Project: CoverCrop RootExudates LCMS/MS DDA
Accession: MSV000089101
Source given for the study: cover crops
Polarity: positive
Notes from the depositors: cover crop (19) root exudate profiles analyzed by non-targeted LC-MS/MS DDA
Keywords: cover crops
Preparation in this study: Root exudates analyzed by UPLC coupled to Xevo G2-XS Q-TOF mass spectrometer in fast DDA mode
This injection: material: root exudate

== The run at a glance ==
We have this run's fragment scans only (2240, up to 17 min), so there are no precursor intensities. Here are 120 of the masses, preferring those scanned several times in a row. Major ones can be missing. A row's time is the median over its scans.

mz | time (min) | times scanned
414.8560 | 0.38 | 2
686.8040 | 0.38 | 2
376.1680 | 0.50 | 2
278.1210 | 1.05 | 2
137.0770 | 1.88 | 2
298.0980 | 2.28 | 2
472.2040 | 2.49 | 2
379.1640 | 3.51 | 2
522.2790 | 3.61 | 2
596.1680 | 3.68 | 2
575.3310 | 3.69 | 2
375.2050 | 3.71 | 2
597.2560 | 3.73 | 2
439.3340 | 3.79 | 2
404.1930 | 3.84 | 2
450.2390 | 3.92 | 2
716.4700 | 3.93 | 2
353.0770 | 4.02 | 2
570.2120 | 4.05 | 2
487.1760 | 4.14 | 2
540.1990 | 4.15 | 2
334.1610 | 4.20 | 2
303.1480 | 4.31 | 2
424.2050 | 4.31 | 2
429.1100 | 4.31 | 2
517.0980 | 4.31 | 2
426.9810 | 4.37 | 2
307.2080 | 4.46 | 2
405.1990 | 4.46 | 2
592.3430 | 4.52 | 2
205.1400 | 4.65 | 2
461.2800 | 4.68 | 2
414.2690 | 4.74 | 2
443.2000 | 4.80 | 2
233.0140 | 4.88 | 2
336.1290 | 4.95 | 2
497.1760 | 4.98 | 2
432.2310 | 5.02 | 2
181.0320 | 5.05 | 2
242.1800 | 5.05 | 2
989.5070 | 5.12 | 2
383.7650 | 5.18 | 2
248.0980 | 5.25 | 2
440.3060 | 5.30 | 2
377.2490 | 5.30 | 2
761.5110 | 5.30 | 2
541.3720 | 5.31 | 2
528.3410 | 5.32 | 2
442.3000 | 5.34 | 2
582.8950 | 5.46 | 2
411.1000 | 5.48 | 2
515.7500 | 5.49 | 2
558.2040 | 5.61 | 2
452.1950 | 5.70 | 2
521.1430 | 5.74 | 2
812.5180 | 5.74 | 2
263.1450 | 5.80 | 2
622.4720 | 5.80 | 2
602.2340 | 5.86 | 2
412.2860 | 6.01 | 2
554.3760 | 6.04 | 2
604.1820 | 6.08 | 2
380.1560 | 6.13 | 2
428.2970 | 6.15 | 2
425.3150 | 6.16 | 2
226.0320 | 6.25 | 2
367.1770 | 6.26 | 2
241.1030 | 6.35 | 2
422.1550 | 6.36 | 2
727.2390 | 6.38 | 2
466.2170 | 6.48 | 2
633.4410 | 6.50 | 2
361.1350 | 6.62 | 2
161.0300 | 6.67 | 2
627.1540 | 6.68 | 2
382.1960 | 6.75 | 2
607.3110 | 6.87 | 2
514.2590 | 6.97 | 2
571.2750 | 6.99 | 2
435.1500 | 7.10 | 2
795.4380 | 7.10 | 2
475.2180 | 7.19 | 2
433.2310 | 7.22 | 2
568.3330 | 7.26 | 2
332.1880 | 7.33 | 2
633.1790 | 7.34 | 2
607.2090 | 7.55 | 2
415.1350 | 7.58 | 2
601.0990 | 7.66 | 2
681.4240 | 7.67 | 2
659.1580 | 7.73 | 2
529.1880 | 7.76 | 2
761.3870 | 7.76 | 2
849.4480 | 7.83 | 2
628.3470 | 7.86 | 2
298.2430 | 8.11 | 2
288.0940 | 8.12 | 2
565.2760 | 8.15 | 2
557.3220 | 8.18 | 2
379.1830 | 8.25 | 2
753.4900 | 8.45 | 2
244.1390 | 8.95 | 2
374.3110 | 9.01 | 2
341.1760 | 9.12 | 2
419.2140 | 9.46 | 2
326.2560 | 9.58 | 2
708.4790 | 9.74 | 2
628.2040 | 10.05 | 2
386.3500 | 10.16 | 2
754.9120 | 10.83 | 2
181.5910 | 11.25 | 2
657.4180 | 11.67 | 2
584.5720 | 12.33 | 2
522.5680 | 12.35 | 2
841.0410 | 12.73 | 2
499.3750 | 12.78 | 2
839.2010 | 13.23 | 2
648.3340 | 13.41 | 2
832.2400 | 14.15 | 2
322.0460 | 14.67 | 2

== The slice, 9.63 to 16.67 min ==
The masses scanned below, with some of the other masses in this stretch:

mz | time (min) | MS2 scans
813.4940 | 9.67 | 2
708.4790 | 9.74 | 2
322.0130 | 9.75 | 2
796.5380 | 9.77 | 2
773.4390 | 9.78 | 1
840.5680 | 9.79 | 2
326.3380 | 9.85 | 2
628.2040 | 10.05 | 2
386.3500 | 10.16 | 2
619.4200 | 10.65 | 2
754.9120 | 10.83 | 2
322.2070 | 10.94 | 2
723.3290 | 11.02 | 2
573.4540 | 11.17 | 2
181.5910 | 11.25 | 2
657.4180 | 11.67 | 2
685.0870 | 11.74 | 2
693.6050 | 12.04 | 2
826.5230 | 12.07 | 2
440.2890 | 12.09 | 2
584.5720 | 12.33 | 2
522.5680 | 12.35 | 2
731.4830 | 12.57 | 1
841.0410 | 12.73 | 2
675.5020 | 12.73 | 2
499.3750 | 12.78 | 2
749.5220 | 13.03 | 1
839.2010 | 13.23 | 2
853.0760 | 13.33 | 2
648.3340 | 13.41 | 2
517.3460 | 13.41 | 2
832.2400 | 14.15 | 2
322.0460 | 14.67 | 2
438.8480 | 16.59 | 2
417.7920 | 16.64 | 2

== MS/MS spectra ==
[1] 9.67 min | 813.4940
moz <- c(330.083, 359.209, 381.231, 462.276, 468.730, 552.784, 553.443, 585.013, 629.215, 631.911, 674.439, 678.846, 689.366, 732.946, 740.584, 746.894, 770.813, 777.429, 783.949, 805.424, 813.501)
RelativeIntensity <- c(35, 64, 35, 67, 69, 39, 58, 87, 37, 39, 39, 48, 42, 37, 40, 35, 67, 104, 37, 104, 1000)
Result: Best ion formula, uncertain: C38H78KO15+. Another ion of the same compound would help confirm this.

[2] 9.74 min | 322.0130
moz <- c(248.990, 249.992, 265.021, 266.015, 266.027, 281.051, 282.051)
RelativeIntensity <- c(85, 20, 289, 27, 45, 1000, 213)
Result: Reads as siloxane background ion. (p = 0.95)

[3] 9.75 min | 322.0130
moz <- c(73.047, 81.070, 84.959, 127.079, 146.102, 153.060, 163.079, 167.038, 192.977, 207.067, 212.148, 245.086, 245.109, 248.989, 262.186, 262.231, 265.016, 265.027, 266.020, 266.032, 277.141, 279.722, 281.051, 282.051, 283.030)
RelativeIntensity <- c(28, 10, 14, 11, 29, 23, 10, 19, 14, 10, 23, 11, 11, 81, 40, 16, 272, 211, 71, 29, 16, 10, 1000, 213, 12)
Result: Reads as siloxane background ion. (p = 0.95)

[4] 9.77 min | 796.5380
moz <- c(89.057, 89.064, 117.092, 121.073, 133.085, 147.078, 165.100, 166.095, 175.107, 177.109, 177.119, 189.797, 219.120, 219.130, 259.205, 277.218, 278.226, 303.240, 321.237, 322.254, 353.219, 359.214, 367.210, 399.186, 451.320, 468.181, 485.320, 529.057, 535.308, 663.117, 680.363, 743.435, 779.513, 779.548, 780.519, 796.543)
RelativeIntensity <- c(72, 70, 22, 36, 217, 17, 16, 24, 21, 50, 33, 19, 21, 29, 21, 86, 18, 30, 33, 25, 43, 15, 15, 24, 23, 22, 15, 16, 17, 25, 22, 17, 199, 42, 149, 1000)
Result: Tentatively Triton X-100.13, CC(C)(C)CC(C)(C)c1ccc(OCCOCCOCCOCCOCCOCCOCCOCCOCCOCCOCCOCCOCCO)cc1 (C40H74O14, [M+NH4]+). A better scan would help confirm this. (p = 0.58).
Structure candidates for C40H74O14 [M+NH4]+, most likely first:
Triton X-100.13, CC(C)(C)CC(C)(C)c1ccc(OCCOCCOCCOCCOCCOCCOCCOCCOCCOCCOCCOCCOCCO)cc1 0.58
other 0.42
Fragment ions:
m/z 796.543 C40H78NO14+ (precursor)
m/z 779.513 C40H75O14+ (NH3 lost)
m/z 535.308 C26H47O11+
m/z 399.186 C16H31O11+
m/z 367.210 C20H31O6+
m/z 353.219 C16H33O8+
m/z 322.254 C23H32N+
m/z 277.218 C18H29O2+
m/z 259.205 C18H27O+
m/z 133.085 C6H13O3+
m/z 117.092 C6H13O2+

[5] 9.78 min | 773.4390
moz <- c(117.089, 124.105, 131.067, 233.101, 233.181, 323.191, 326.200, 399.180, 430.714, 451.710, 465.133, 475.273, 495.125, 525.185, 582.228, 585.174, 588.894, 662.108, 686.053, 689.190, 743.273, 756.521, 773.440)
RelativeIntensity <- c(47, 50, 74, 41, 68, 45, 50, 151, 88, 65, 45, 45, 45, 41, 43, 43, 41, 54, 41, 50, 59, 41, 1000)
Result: Best ion formula, uncertain: C38H70KO13+. Another ion of the same compound would help confirm this.

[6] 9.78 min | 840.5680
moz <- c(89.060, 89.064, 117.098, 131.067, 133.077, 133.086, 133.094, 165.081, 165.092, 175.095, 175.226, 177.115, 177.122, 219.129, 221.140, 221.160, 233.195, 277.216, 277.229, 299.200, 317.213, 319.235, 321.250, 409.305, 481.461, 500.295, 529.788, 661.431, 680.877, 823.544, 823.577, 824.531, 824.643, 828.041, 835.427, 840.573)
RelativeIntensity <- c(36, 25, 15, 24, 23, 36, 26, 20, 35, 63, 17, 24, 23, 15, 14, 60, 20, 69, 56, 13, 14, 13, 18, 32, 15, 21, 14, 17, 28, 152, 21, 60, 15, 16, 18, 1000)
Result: Best ion formula, uncertain: C42H82NO15+. A better scan would help confirm this. (p = 0.82).
Fragment ions:
m/z 840.573 C42H82NO15+ (precursor)
m/z 824.531 C41H78NO15+ (CH4 lost)
m/z 823.544 C42H79O15+ (NH3 lost)
m/z 661.431 C31H65O14+ (C11H17NO lost)
m/z 481.461 C31H61O3+
m/z 317.213 C20H29O3+
m/z 299.200 C20H27O2+
m/z 277.216 C18H29O2+
m/z 221.140 C10H21O5+
m/z 165.092 C10H13O2+
m/z 133.086 C6H13O3+
m/z 89.060 C4H9O2+

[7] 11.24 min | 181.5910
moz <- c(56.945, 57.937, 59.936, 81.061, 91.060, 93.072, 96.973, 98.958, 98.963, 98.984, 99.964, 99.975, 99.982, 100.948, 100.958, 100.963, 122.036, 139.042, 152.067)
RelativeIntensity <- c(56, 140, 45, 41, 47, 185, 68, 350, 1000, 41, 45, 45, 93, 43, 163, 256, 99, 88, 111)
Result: Reads as inorganic or metal-containing ion. A better scan would help confirm this. (p = 0.78)

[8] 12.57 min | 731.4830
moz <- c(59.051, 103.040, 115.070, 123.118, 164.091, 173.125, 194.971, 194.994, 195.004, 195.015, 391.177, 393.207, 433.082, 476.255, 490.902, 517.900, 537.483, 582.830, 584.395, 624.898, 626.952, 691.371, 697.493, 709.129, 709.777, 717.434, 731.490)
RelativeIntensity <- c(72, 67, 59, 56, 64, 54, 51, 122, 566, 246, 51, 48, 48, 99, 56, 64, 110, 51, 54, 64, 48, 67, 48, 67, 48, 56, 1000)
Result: Best ion formula, uncertain: C37H73NaO10P+.
Fragment ions:
m/z 731.490 C37H73NaO10P+ (precursor)
m/z 194.971 C4H4O7P+
m/z 123.118 C9H15+
m/z 103.040 C4H7O3+

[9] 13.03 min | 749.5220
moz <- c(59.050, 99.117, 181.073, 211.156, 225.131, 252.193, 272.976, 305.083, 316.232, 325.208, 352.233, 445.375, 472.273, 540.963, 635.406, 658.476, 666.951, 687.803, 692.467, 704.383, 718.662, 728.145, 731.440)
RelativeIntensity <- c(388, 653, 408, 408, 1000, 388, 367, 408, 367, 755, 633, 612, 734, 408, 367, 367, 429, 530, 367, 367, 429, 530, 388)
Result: Best ion formula, uncertain: C41H74NaO10+. Another ion of the same compound would help confirm this.

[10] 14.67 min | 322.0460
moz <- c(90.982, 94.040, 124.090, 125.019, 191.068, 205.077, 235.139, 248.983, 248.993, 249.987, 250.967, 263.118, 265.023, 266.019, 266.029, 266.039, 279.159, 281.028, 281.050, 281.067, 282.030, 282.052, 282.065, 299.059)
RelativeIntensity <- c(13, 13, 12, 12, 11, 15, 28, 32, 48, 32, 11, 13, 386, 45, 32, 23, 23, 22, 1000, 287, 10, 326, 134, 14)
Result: Reads as siloxane background ion. (p = 0.95)

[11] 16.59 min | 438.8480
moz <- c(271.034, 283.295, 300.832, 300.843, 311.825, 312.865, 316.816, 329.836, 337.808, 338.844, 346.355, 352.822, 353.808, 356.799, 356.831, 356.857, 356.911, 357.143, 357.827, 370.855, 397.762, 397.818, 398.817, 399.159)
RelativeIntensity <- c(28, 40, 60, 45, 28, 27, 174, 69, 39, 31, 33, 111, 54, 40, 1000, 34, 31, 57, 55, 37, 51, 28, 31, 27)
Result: Reads as inorganic or metal-containing ion. (p = 0.65)

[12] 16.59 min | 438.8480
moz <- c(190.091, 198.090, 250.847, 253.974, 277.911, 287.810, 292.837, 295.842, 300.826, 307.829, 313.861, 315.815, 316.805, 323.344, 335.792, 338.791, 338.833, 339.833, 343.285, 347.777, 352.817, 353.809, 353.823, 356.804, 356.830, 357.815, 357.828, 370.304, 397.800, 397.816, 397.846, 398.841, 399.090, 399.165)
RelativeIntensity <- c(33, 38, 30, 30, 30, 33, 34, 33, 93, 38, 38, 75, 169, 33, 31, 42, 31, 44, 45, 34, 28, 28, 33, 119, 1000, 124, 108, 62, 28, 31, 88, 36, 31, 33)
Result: Reads as inorganic or metal-containing ion. (p = 0.65)

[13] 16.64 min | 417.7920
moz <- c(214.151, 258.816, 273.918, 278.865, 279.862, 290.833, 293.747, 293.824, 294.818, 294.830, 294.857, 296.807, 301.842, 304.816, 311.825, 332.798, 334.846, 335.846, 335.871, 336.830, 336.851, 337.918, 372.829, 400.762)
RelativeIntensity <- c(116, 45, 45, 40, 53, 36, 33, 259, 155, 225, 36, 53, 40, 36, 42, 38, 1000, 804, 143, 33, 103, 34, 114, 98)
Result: Reads as inorganic or metal-containing ion. (p = 0.65)

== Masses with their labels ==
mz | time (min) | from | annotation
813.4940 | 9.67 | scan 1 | tentatively C38H78KO15+
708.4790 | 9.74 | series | probably an ethoxylated polymer, one of a series 44.026 Da apart in neutral mass
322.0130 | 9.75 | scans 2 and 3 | probably a siloxane background ion
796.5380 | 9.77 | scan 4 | tentatively Triton X-100.13, C40H74O14 [M+NH4]+, usually a lab contaminant
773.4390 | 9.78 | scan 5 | tentatively C38H70KO13+
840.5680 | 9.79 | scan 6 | tentatively C42H82NO15+, in a PEG-type series, so probably a contaminant
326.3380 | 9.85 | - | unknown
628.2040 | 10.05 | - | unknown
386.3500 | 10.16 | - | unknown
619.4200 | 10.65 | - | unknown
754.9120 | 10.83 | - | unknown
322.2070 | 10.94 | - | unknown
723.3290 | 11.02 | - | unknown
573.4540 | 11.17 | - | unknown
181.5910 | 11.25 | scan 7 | probably an inorganic or metal-containing ion
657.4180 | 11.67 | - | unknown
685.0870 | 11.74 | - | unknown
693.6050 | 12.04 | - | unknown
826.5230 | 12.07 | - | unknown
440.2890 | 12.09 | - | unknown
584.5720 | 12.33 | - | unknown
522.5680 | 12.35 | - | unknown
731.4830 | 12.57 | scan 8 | tentatively C37H73NaO10P+
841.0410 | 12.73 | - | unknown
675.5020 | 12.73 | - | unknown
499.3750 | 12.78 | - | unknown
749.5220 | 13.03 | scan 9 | tentatively C41H74NaO10+
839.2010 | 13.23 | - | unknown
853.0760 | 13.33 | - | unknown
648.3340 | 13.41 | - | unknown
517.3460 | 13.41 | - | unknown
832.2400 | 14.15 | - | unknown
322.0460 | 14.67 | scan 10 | probably a siloxane background ion
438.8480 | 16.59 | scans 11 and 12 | probably an inorganic or metal-containing ion
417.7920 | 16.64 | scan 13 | probably an inorganic or metal-containing ion